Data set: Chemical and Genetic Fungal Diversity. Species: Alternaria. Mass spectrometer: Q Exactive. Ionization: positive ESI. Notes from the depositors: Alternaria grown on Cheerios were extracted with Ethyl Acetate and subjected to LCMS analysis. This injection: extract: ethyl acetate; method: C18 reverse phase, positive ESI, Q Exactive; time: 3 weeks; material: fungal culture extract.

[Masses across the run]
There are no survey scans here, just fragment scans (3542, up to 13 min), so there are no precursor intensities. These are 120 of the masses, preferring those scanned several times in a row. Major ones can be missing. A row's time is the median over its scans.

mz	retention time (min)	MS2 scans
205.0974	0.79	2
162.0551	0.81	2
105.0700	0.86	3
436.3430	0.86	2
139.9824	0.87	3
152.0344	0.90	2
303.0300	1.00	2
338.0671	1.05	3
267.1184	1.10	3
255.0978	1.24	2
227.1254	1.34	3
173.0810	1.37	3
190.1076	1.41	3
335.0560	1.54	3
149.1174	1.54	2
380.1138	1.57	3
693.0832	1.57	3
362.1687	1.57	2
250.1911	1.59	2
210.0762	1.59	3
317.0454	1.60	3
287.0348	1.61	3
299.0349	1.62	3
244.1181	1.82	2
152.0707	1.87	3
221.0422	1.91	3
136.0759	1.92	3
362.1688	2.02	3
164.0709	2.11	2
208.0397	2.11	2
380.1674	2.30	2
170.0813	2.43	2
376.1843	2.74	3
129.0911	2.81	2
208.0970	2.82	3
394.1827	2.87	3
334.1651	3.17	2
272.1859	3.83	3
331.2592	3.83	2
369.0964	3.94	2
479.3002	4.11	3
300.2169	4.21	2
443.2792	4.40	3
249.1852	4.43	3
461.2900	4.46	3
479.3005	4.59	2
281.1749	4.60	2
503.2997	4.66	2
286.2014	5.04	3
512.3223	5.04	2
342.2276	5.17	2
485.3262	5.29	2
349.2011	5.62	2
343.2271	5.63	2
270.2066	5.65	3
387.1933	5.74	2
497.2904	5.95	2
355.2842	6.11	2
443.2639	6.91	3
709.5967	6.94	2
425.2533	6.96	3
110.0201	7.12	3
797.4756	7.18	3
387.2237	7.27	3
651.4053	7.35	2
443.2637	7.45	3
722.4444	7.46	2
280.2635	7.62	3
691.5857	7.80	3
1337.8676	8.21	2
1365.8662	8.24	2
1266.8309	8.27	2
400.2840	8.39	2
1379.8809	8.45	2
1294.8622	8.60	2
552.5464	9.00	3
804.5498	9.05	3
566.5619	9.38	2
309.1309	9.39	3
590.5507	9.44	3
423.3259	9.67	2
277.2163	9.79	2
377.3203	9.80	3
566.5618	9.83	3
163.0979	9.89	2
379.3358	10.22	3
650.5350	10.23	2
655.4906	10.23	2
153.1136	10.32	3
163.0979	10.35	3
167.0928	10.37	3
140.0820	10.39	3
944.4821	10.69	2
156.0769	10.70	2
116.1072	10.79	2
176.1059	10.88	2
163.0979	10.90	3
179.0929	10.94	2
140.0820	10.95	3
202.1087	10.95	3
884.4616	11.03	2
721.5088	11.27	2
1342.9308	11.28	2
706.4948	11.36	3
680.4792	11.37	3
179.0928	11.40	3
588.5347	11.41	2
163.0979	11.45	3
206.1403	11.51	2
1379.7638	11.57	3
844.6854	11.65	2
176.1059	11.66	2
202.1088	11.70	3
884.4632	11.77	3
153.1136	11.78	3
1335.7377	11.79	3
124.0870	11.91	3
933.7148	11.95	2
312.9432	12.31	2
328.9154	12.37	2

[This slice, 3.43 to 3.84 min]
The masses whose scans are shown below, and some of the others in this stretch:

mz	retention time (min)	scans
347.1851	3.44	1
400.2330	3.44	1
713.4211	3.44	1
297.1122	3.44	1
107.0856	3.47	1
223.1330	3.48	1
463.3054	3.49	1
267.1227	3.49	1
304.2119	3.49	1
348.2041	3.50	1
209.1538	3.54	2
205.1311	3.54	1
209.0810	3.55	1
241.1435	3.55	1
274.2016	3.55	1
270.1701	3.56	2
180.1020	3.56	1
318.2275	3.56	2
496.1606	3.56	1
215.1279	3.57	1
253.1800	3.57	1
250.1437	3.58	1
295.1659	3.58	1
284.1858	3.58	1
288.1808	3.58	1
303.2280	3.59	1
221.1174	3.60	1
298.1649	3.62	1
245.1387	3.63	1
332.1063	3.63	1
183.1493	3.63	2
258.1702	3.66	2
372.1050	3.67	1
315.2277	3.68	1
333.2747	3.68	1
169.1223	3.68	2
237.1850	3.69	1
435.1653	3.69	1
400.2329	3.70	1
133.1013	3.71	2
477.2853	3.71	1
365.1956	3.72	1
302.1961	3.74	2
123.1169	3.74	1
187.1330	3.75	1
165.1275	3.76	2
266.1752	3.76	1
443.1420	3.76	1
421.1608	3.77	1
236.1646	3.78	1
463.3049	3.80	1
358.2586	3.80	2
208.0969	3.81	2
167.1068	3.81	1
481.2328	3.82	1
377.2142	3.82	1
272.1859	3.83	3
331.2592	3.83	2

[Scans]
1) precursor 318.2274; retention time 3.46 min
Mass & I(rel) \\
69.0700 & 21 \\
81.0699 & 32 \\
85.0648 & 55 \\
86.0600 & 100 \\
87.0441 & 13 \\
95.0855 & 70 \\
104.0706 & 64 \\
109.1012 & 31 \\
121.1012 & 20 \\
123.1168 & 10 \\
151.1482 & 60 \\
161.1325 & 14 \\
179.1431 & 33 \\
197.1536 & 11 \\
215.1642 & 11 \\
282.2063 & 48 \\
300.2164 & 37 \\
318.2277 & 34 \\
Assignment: Likely formula C16H31NO5 ([M+H]+, ion C16H32NO5+). Confidence 0.98.
Assigned peaks:
- 69.0700 C5H9+
- 81.0699 C6H9+
- 85.0648 C5H9O+
- 86.0600 C4H8NO+
- 87.0441 C4H7O2+
- 95.0855 C7H11+
- 104.0706 C4H10NO2+
- 109.1012 C8H13+
- 151.1482 C11H19+ (C5H13NO5 lost)
- 161.1325 C12H17+
- 197.1536 C12H21O2+ (C4H11NO3 lost)
- 215.1642 C12H23O3+ (C4H9NO2 lost)
- 282.2063 C16H28NO3+ (2 H2O lost)
- 300.2164 C16H30NO4+ (H2O lost)
- 318.2277 precursor

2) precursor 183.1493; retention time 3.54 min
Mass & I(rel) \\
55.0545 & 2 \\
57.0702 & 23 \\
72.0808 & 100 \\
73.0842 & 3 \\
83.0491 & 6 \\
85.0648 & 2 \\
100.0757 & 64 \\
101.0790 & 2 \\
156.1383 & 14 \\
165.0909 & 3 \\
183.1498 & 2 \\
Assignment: Ion formula C10H19N2O+; adduct and structure open. Confidence 1.00.
Assigned peaks:
- 57.0702 C4H9+ (C6H10N2O lost)
- 72.0808 C4H10N+ (C6H9NO lost)
- 83.0491 C5H7O+ (C5H12N2 lost)
- 100.0757 C5H10NO+ (C5H9N lost)
- 156.1383 C9H18NO+ (HCN lost)
- 183.1498 precursor

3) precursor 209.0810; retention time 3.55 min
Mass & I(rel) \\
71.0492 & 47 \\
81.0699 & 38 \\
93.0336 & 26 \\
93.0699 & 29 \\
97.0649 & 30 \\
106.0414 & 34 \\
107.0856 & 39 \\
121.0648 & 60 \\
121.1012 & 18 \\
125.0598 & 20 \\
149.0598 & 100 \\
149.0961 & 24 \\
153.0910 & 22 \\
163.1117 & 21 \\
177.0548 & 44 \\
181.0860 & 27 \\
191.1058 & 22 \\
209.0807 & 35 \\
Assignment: Ion formula C11H13O4+; adduct and structure open. Confidence 1.00.
Assigned peaks:
- 71.0492 C4H7O+ (C7H6O3 lost)
- 81.0699 C6H9+ (C5H4O4 lost)
- 93.0336 C6H5O+ (C5H8O3 lost)
- 93.0699 C7H9+ (C4H4O4 lost)
- 97.0649 C6H9O+ (C5H4O3 lost)
- 106.0414 C7H6O+•
- 107.0856 C8H11+ (C3H2O4 lost)
- 121.0648 C8H9O+ (C3H4O3 lost)
- 125.0598 C7H9O2+ (C4H4O2 lost)
- 149.0598 C9H9O2+ (C2H4O2 lost)
- 153.0910 C9H13O2+ (C2O2 lost)
- 177.0548 C10H9O3+ (CH4O lost)
- 181.0860 C10H13O3+ (CO lost)
- 209.0807 precursor

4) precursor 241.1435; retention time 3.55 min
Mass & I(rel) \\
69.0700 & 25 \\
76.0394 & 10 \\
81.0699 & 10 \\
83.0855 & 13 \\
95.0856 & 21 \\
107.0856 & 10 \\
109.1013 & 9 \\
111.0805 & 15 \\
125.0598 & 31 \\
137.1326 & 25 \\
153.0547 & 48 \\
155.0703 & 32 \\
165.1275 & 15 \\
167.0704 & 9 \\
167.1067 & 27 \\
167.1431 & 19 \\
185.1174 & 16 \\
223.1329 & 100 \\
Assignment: Likely formula C13H20O4 ([M+H]+, ion C13H21O4+). Confidence 0.99.
Assigned peaks:
- 69.0700 C5H9+ (C8H12O4 lost)
- 81.0699 C6H9+ (C7H12O4 lost)
- 83.0855 C6H11+ (C7H10O4 lost)
- 95.0856 C7H11+ (C6H10O4 lost)
- 107.0856 C8H11+ (C5H10O4 lost)
- 109.1013 C8H13+ (C5H8O4 lost)
- 111.0805 C7H11O+ (C6H10O3 lost)
- 125.0598 C7H9O2+ (C6H12O2 lost)
- 137.1326 C10H17+ (C3H4O4 lost)
- 153.0547 C8H9O3+ (C5H12O lost)
- 155.0703 C8H11O3+ (C5H10O lost)
- 165.1275 C11H17O+ (C2H4O3 lost)
- 167.0704 C9H11O3+ (C4H10O lost)
- 167.1067 C10H15O2+ (C3H6O2 lost)
- 167.1431 C11H19O+ (C2H2O3 lost)
- 185.1174 C10H17O3+ (C3H4O lost)
- 223.1329 C13H19O3+ (H2O lost)

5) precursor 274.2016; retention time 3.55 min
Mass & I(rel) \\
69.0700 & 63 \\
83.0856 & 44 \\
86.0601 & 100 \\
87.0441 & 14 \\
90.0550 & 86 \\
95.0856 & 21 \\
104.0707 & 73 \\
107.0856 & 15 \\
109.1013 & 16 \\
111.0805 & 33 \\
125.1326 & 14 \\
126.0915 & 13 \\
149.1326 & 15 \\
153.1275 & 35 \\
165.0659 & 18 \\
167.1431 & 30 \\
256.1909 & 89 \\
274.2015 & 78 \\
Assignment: Likely formula C14H27NO4 ([M+H]+, ion C14H28NO4+). Confidence 0.96. Likely class: Carboxylic acids and derivatives.
Assigned peaks:
- 69.0700 C5H9+
- 83.0856 C6H11+ (C8H17NO4 lost)
- 86.0601 C4H8NO+ (C10H20O3 lost)
- 87.0441 C4H7O2+ (C10H21NO2 lost)
- 90.0550 C3H8NO2+ (C11H20O2 lost)
- 95.0856 C7H11+ (C7H17NO4 lost)
- 104.0707 C4H10NO2+ (C10H18O2 lost)
- 107.0856 C8H11+
- 109.1013 C8H13+ (C6H15NO4 lost)
- 111.0805 C7H11O+ (C7H17NO3 lost)
- 125.1326 C9H17+ (C5H11NO4 lost)
- 126.0915 C7H12NO+ (C7H16O3 lost)
- 149.1326 C11H17+
- 153.1275 C10H17O+ (C4H11NO3 lost)
- 167.1431 C11H19O+ (C3H9NO3 lost)
- 256.1909 C14H26NO3+ (H2O lost)
- 274.2015 precursor

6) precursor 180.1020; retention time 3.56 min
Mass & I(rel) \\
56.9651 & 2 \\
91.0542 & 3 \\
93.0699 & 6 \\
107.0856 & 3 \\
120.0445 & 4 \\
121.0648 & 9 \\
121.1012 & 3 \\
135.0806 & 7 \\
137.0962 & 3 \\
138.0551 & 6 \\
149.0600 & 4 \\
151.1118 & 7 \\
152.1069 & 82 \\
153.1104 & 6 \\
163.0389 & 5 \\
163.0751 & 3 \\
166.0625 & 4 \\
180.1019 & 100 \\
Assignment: Likely formula C10H13NO2 ([M+H]+, ion C10H14NO2+). Confidence 0.90.
Assigned peaks:
- 93.0699 C7H9+ (C3H5NO2 lost)
- 120.0445 C7H6NO+ (C3H8O lost)
- 121.0648 C8H9O+ (C2H5NO lost)
- 135.0806 C9H11O+ (CH3NO lost)
- 138.0551 C7H8NO2+ (C3H6 lost)
- 149.0600 C9H9O2+ (CH5N lost)
- 152.1069 C9H14NO+ (CO lost)
- 180.1019 precursor
Ranked candidates for C10H13NO2 [M+H]+:
- fusaric acid, CCCCc1ccc(C(=O)O)nc1 48%
- none of these 52%

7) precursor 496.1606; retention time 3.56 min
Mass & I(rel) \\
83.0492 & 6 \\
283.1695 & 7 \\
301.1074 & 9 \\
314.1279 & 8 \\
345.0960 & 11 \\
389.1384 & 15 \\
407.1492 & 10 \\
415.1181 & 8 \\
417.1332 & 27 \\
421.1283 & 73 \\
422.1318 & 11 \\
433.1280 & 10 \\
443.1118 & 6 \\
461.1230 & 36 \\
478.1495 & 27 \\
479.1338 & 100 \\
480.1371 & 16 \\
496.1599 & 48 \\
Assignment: Ion formula C26H26NO9+; adduct and structure open. Confidence 0.93.
Assigned peaks:
- 83.0492 C5H7O+
- 301.1074 C17H17O5+ (C9H9NO4 lost)
- 345.0960 C18H17O7+ (C8H9NO2 lost)
- 389.1384 C24H21O5+ (C2H5NO4 lost)
- 407.1492 C24H23O6+ (C2H3NO3 lost)
- 415.1181 C25H19O6+
- 417.1332 C25H21O6+ (CH5NO3 lost)
- 421.1283 C24H21O7+ (C2H5NO2 lost)
- 433.1280 C25H21O7+ (CH5NO2 lost)
- 443.1118 C26H19O7+ (2 H2O + NH3 lost)
- 461.1230 C26H21O8+ (H2O + NH3 lost)
- 478.1495 C26H24NO8+ (H2O lost)
- 479.1338 C26H23O9+ (NH3 lost)
- 496.1599 precursor

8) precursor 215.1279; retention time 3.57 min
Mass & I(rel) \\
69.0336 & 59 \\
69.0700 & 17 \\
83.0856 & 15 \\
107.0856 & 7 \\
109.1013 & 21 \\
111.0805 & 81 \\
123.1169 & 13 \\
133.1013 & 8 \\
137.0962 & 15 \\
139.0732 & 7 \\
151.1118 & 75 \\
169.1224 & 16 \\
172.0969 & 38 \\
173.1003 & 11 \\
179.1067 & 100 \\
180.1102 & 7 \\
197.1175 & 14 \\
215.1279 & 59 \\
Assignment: Ion formula C11H19O4+; adduct and structure open. Confidence 1.00.
Assigned peaks:
- 69.0336 C4H5O+ (C7H14O3 lost)
- 69.0700 C5H9+ (C6H10O4 lost)
- 83.0856 C6H11+ (C5H8O4 lost)
- 107.0856 C8H11+ (C3H8O4 lost)
- 109.1013 C8H13+ (C3H6O4 lost)
- 111.0805 C7H11O+ (C4H8O3 lost)
- 133.1013 C10H13+
- 137.0962 C9H13O+ (C2H6O3 lost)
- 151.1118 C10H15O+ (CH2O2 + H2O lost)
- 169.1224 C10H17O2+ (CH2O2 lost)
- 179.1067 C11H15O2+ (2 H2O lost)
- 197.1175 C11H17O3+ (H2O lost)
- 215.1279 precursor

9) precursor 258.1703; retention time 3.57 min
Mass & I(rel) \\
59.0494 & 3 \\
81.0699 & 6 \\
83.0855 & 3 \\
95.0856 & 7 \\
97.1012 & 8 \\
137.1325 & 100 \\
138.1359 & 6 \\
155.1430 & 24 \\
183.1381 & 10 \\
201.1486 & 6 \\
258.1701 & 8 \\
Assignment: Ion formula C13H24NO4+; adduct and structure open. Confidence 0.99.
Assigned peaks:
- 81.0699 C6H9+ (C7H15NO4 lost)
- 95.0856 C7H11+ (C6H13NO4 lost)
- 97.1012 C7H13+ (C6H11NO4 lost)
- 137.1325 C10H17+ (C3H7NO4 lost)
- 155.1430 C10H19O+ (C3H5NO3 lost)
- 183.1381 C11H19O2+ (C2H5NO2 lost)
- 201.1486 C11H21O3+ (C2H3NO lost)
- 258.1701 precursor

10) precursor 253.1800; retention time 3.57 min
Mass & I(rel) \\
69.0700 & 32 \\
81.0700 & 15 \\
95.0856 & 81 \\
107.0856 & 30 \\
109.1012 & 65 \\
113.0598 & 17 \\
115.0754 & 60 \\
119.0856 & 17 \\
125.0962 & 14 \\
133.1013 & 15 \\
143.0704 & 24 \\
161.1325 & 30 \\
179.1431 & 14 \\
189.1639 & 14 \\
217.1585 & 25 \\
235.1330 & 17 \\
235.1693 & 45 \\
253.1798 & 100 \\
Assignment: Ion formula C15H25O3+; adduct and structure open. Confidence 1.00.
Assigned peaks:
- 69.0700 C5H9+ (C10H16O3 lost)
- 81.0700 C6H9+ (C9H16O3 lost)
- 95.0856 C7H11+ (C8H14O3 lost)
- 107.0856 C8H11+ (C7H14O3 lost)
- 109.1012 C8H13+ (C7H12O3 lost)
- 113.0598 C6H9O2+ (C9H16O lost)
- 115.0754 C6H11O2+ (C9H14O lost)
- 119.0856 C9H11+ (C6H14O3 lost)
- 125.0962 C8H13O+ (C7H12O2 lost)
- 133.1013 C10H13+ (C5H12O3 lost)
- 143.0704 C7H11O3+ (C8H14 lost)
- 161.1325 C12H17+ (C3H8O3 lost)
- 179.1431 C12H19O+ (C3H6O2 lost)
- 189.1639 C14H21+ (CH2O2 + H2O lost)
- 217.1585 C15H21O+ (2 H2O lost)
- 235.1693 C15H23O2+ (H2O lost)
- 253.1798 precursor

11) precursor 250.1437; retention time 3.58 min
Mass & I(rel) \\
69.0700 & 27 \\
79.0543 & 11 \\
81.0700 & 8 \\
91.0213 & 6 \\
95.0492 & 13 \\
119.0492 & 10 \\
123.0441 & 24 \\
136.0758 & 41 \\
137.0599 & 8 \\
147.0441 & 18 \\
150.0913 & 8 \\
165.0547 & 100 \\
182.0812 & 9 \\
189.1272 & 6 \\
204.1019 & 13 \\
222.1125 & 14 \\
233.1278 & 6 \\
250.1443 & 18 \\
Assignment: Ion formula C14H20NO3+; adduct and structure open. Confidence 1.00. Likely class: Carboxylic acids and derivatives.
Assigned peaks:
- 69.0700 C5H9+ (C9H11NO3 lost)
- 79.0543 C6H7+ (C8H13NO3 lost)
- 81.0700 C6H9+ (C8H11NO3 lost)
- 95.0492 C6H7O+ (C8H13NO2 lost)
- 119.0492 C8H7O+ (C6H13NO2 lost)
- 123.0441 C7H7O2+ (C7H13NO lost)
- 136.0758 C8H10NO+ (C6H10O2 lost)
- 137.0599 C8H9O2+ (C6H11NO lost)
- 147.0441 C9H7O2+ (C5H13NO lost)
- 150.0913 C9H12NO+ (C5H8O2 lost)
- 165.0547 C9H9O3+ (C5H11N lost)
- 182.0812 C9H12NO3+ (C5H8 lost)
- 189.1272 C13H17O+ (CH3NO2 lost)
- 204.1019 C12H14NO2+ (C2H6O lost)
- 222.1125 C12H16NO3+ (C2H4 lost)
- 250.1443 precursor

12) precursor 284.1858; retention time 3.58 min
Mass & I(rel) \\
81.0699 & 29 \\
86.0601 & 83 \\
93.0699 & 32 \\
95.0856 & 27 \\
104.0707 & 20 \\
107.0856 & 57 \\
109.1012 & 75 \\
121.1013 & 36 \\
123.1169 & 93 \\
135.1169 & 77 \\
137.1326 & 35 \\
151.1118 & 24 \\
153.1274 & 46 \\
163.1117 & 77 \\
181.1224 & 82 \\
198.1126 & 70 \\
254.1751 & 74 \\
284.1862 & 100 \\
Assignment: Ion formula C15H26NO4+; adduct and structure open. Confidence 1.00.
Assigned peaks:
- 81.0699 C6H9+
- 86.0601 C4H8NO+ (C11H18O3 lost)
- 93.0699 C7H9+ (C8H17NO4 lost)
- 95.0856 C7H11+ (C8H15NO4 lost)
- 104.0707 C4H10NO2+ (C11H16O2 lost)
- 107.0856 C8H11+ (C7H15NO4 lost)
- 109.1012 C8H13+ (C7H13NO4 lost)
- 135.1169 C10H15+ (C5H11NO4 lost)
- 137.1326 C10H17+ (C5H9NO4 lost)
- 151.1118 C10H15O+ (C5H11NO3 lost)
- 153.1274 C10H17O+ (C5H9NO3 lost)
- 163.1117 C11H15O+ (C4H11NO3 lost)
- 181.1224 C11H17O2+ (C4H9NO2 lost)
- 198.1126 C10H16NO3+ (C5H10O lost)
- 254.1751 C14H24NO3+ (CH2O lost)
- 284.1862 precursor

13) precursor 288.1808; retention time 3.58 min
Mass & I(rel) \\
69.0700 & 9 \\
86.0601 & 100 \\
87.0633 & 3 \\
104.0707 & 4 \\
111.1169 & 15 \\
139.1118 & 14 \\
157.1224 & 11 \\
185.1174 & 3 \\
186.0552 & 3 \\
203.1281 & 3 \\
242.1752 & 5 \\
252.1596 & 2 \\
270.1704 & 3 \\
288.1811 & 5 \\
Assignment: Likely formula C14H25NO5 ([M+H]+, ion C14H26NO5+). Confidence 0.99. Likely class: Carboxylic acids and derivatives.
Assigned peaks:
- 69.0700 C5H9+
- 86.0601 C4H8NO+
- 104.0707 C4H10NO2+ (C10H16O3 lost)
- 111.1169 C8H15+ (C6H11NO5 lost)
- 139.1118 C9H15O+ (C5H11NO4 lost)
- 157.1224 C9H17O2+ (C5H9NO3 lost)
- 242.1752 C13H24NO3+ (CH2O2 lost)
- 288.1811 precursor

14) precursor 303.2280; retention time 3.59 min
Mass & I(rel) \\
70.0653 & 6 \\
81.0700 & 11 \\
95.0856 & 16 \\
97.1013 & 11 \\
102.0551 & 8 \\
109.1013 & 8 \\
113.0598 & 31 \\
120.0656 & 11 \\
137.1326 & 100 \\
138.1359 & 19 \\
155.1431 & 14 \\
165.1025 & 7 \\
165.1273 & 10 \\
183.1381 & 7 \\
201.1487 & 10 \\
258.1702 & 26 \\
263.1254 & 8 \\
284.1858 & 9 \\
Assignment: Tentative composition C15H31N2O4+. Confidence 0.59.
Assigned peaks:
- 70.0653 C4H8N+
- 81.0700 C6H9+
- 95.0856 C7H11+
- 97.1013 C7H13+
- 102.0551 C4H8NO2+
- 109.1013 C8H13+ (C7H18N2O4 lost)
- 113.0598 C6H9O2+ (C9H22N2O2 lost)
- 120.0656 C4H10NO3+ (C11H21NO lost)
- 137.1326 C10H17+ (C5H14N2O4 lost)
- 155.1431 C10H19O+ (C5H12N2O3 lost)
- 165.1025 C9H13N2O+
- 165.1273 C11H17O+
- 183.1381 C11H19O2+ (C4H12N2O2 lost)
- 201.1487 C11H21O3+ (C4H10N2O lost)
- 258.1702 C13H24NO4+ (C2H7N lost)

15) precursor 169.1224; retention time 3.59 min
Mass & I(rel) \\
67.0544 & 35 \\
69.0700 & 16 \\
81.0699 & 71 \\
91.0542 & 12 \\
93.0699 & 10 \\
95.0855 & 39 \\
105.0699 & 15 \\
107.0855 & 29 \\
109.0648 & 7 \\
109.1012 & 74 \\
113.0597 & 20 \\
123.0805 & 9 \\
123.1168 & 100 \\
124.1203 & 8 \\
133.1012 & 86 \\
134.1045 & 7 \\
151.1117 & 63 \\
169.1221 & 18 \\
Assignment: Ion formula C10H17O2+; adduct and structure open. Confidence 1.00. Likely class: Lactones.
Assigned peaks:
- 67.0544 C5H7+ (C5H10O2 lost)
- 69.0700 C5H9+ (C5H8O2 lost)
- 81.0699 C6H9+ (C4H8O2 lost)
- 91.0542 C7H7+
- 93.0699 C7H9+ (C3H8O2 lost)
- 95.0855 C7H11+ (C3H6O2 lost)
- 105.0699 C8H9+
- 107.0855 C8H11+ (C2H6O2 lost)
- 109.0648 C7H9O+ (C3H8O lost)
- 109.1012 C8H13+ (C2H4O2 lost)
- 113.0597 C6H9O2+ (C4H8 lost)
- 123.0805 C8H11O+ (C2H6O lost)
- 133.1012 C10H13+ (2 H2O lost)
- 151.1117 C10H15O+ (H2O lost)
- 169.1221 precursor

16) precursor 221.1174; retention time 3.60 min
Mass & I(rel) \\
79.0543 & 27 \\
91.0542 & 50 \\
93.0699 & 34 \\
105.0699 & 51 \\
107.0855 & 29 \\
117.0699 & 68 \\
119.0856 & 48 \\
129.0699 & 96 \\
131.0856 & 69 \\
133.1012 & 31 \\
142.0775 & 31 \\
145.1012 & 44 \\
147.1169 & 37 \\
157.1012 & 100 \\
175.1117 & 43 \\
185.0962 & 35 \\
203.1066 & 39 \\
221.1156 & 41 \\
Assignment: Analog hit: parthenolide | C=C1C(=O)OC2C1CCC(C)=CCCC1(C)OC21 | [M+H]+ | delta -28.0313 | -C2H4. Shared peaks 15, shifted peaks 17. That gives C13H16O3 ([M+H]+). Treat the relationship as a lead only.
Assigned peaks:
- 79.0543 C6H7+ (C7H10O3 lost)
- 91.0542 C7H7+ (C6H10O3 lost)
- 93.0699 C7H9+ (C6H8O3 lost)
- 105.0699 C8H9+ (C5H8O3 lost)
- 107.0855 C8H11+ (C5H6O3 lost)
- 117.0699 C9H9+ (C4H8O3 lost)
- 119.0856 C9H11+ (C4H6O3 lost)
- 129.0699 C10H9+ (C3H8O3 lost)
- 131.0856 C10H11+ (C3H6O3 lost)
- 133.1012 C10H13+ (C3H4O3 lost)
- 142.0775 C11H10+•
- 145.1012 C11H13+ (C2H4O3 lost)
- 147.1169 C11H15+ (C2H2O3 lost)
- 157.1012 C12H13+ (CH2O2 + H2O lost)
- 175.1117 C12H15O+ (CH2O2 lost)
- 185.0962 C13H13O+ (2 H2O lost)
- 203.1066 C13H15O2+ (H2O lost)
- 221.1156 precursor

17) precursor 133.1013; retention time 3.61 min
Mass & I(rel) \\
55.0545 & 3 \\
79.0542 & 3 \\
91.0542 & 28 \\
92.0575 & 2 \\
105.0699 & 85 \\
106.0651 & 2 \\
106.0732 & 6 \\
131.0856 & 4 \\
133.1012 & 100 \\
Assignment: Ion formula C10H13+; adduct and structure open. Confidence 1.00.
Assigned peaks:
- 91.0542 C7H7+ (C3H6 lost)
- 105.0699 C8H9+ (C2H4 lost)
- 133.1012 precursor

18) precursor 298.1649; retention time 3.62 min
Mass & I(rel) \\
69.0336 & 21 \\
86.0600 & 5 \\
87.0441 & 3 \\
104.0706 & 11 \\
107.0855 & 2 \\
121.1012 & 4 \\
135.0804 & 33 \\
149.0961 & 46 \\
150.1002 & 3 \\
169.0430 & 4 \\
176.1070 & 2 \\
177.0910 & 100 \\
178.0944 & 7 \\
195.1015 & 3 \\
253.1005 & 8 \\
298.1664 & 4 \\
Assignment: Ion formula C15H24NO5+; adduct and structure open. Confidence 1.00.
Assigned peaks:
- 69.0336 C4H5O+
- 86.0600 C4H8NO+
- 104.0706 C4H10NO2+ (C11H14O3 lost)
- 135.0804 C9H11O+ (C6H13NO4 lost)
- 149.0961 C10H13O+ (C5H11NO4 lost)
- 177.0910 C11H13O2+ (C4H11NO3 lost)
- 298.1664 precursor

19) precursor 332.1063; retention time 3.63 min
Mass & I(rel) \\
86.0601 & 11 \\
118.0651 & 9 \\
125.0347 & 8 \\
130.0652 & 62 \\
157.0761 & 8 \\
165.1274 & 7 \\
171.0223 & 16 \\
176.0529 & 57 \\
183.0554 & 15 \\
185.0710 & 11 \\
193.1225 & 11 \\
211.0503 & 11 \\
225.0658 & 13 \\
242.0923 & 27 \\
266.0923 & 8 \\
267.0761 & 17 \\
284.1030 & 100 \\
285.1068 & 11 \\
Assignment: Likely formula C16H17N3O3S ([M+H]+, ion C16H18N3O3S+). Confidence 0.97. Likely class: Indoles and derivatives.
Assigned peaks:
- 86.0601 C4H8NO+
- 118.0651 C8H8N+
- 125.0347 C5H5N2O2+
- 130.0652 C9H8N+
- 157.0761 C10H9N2+ (C6H9NO3S lost)
- 176.0529 C10H10NS+ (C6H8N2O3 lost)
- 183.0554 C11H7N2O+ (C5H11NO2S lost)
- 185.0710 C11H9N2O+ (C5H9NO2S lost)
- 211.0503 C12H7N2O2+ (C4H11NOS lost)
- 225.0658 C13H9N2O2+ (C3H9NOS lost)
- 242.0923 C13H12N3O2+ (C3H6OS lost)
- 266.0923 C15H12N3O2+
- 267.0761 C15H11N2O3+
- 284.1030 C15H14N3O3+ (CH4S lost)
Ranked candidates for C16H17N3O3S [M+H]+:
- CSC1(Cc2c[nH]c3ccccc23)NC(=O)C(C(C)=O)NC1=O (in silico) 11%
- CSC1(CO)C(=O)NC(=Cc2c[nH]c3ccccc23)C(=O)N1C 5%
- none of these 84%

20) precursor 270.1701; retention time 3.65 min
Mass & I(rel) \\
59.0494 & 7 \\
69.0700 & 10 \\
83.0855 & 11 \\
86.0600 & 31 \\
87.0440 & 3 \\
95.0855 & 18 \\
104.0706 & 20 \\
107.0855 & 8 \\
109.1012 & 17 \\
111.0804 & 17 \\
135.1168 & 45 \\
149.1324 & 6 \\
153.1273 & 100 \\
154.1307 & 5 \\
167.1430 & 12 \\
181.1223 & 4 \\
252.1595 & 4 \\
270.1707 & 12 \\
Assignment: Ion formula C14H24NO4+; adduct and structure open. Confidence 0.99.
Assigned peaks:
- 59.0494 C3H7O+
- 69.0700 C5H9+
- 83.0855 C6H11+ (C8H13NO4 lost)
- 86.0600 C4H8NO+ (C10H16O3 lost)
- 95.0855 C7H11+ (C7H13NO4 lost)
- 104.0706 C4H10NO2+ (C10H14O2 lost)
- 107.0855 C8H11+ (C6H13NO4 lost)
- 109.1012 C8H13+ (C6H11NO4 lost)
- 111.0804 C7H11O+ (C7H13NO3 lost)
- 135.1168 C10H15+ (C4H9NO4 lost)
- 149.1324 C11H17+ (C3H7NO4 lost)
- 153.1273 C10H17O+ (C4H7NO3 lost)
- 167.1430 C11H19O+ (C3H5NO3 lost)
- 181.1223 C11H17O2+ (C3H7NO2 lost)
- 252.1595 C14H22NO3+ (H2O lost)
- 270.1707 precursor

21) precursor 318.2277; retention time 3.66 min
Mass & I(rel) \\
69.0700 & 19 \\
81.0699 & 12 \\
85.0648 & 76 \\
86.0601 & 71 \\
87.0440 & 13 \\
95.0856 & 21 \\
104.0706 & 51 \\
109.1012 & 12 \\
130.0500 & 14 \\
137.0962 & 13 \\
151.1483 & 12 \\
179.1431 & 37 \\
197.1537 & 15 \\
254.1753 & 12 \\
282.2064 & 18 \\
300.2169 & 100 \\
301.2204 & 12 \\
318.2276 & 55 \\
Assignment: Likely formula C16H31NO5 ([M+H]+, ion C16H32NO5+). Confidence 0.98.
Assigned peaks:
- 69.0700 C5H9+
- 81.0699 C6H9+
- 85.0648 C5H9O+
- 86.0601 C4H8NO+
- 87.0440 C4H7O2+
- 95.0856 C7H11+
- 104.0706 C4H10NO2+
- 109.1012 C8H13+
- 130.0500 C5H8NO3+ (C11H24O2 lost)
- 137.0962 C9H13O+
- 151.1483 C11H19+ (C5H13NO5 lost)
- 197.1537 C12H21O2+ (C4H11NO3 lost)
- 254.1753 C14H24NO3+
- 282.2064 C16H28NO3+ (2 H2O lost)
- 300.2169 C16H30NO4+ (H2O lost)
- 318.2276 precursor

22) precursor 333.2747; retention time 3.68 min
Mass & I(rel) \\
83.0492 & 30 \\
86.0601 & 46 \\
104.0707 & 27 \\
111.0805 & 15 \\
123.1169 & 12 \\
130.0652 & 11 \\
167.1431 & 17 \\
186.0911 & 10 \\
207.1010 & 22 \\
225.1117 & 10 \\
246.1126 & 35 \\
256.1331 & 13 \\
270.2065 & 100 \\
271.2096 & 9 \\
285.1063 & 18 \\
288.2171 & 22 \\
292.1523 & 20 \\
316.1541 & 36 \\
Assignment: Likely formula C17H33NO4 ([M+NH4]+, ion C17H37N2O4+). Confidence 0.93.
Assigned peaks:
- 83.0492 C5H7O+
- 86.0601 C4H8NO+
- 104.0707 C4H10NO2+
- 111.0805 C7H11O+
- 130.0652 C9H8N+
- 167.1431 C11H19O+
- 270.2065 C15H28NO3+
- 288.2171 C15H30NO4+ (C2H7N lost)

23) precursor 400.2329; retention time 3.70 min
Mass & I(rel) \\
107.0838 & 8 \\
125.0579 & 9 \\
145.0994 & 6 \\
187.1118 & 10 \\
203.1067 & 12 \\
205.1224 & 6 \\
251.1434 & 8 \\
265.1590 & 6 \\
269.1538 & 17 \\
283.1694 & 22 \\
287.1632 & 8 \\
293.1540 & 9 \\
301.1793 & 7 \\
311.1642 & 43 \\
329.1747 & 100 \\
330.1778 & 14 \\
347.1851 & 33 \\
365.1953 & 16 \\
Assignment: Likely formula C20H30O7 ([M+NH4]+, ion C20H34NO7+). Confidence 0.97.
Assigned peaks:
- 187.1118 C13H15O+
- 203.1067 C13H15O2+
- 205.1224 C13H17O2+ (C7H17NO5 lost)
- 251.1434 C18H19O+
- 265.1590 C19H21O+
- 269.1538 C18H21O2+
- 283.1694 C19H23O2+
- 301.1793 C19H25O3+
- 311.1642 C20H23O3+
- 329.1747 C20H25O4+
- 347.1851 C20H27O5+ (2 H2O + NH3 lost)
- 365.1953 C20H29O6+ (H2O + NH3 lost)

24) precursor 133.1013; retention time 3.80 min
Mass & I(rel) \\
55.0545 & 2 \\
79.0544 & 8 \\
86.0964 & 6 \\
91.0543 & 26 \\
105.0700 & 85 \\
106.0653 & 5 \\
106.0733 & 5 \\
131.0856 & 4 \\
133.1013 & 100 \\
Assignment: Ion formula C10H13+; adduct and structure open. Confidence 1.00.
Assigned peaks:
- 79.0544 C6H7+ (C4H6 lost)
- 91.0543 C7H7+ (C3H6 lost)
- 105.0700 C8H9+ (C2H4 lost)
- 133.1013 precursor

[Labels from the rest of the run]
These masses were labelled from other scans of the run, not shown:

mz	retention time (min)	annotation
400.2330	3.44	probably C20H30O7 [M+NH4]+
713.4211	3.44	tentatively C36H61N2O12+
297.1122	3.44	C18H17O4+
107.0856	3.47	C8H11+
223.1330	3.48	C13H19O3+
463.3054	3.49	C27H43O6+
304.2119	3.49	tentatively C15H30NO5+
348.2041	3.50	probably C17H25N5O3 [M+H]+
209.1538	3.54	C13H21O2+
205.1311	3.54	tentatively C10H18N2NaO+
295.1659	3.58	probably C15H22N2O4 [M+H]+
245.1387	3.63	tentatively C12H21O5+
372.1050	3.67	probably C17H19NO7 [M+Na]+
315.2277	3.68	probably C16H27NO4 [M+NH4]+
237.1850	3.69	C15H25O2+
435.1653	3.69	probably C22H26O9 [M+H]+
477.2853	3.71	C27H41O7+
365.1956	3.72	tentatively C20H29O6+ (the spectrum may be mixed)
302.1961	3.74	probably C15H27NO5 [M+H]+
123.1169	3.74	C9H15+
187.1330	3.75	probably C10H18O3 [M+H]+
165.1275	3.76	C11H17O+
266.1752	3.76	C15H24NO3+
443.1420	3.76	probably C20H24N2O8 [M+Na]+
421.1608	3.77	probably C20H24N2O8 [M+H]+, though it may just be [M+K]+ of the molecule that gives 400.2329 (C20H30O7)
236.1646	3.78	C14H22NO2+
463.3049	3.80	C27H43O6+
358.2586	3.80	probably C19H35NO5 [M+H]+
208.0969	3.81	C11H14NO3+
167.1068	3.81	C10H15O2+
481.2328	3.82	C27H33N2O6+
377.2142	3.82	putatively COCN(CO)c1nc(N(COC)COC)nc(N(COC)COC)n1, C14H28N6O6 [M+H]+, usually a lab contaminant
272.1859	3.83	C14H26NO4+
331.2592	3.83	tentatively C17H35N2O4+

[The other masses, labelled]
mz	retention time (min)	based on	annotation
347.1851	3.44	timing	probably [M+H-2H2O]+ of the molecule that gives 400.2330 (C20H30O7)
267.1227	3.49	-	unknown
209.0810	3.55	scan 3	C11H13O4+
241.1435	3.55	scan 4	probably C13H20O4 [M+H]+
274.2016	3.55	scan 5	probably C14H27NO4 [M+H]+
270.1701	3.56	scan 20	C14H24NO4+
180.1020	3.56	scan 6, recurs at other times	probably C10H13NO2 [M+H]+ (perhaps background, or a peak's tail)
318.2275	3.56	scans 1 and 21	probably C16H31NO5 [M+H]+
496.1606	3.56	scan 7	C26H26NO9+
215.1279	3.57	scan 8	C11H19O4+
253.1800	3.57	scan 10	C15H25O3+
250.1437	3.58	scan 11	C14H20NO3+
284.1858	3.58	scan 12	C15H26NO4+
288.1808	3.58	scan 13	probably C14H25NO5 [M+H]+
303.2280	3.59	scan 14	tentatively C15H31N2O4+
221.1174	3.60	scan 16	probably C13H16O3 [M+H]+
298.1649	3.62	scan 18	C15H24NO5+
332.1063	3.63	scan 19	probably C16H17N3O3S [M+H]+
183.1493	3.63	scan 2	C10H19N2O+
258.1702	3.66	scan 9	C13H24NO4+
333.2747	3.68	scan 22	probably C17H33NO4 [M+NH4]+
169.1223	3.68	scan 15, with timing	probably [M+H-H2O]+ of the molecule that gives 187.1330 (C10H18O3)
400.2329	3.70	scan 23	probably C20H30O7 [M+NH4]+
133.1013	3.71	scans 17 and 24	C10H13+

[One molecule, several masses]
- At 3.44 min, 2 masses probably come from one molecule, C20H30O7: 400.2330 [M+NH4]+ and 347.1851 [M+H-2H2O]+.
- At 3.75 min, 2 masses probably come from one molecule, C10H18O3: 187.1330 [M+H]+ and 169.1223 [M+H-H2O]+.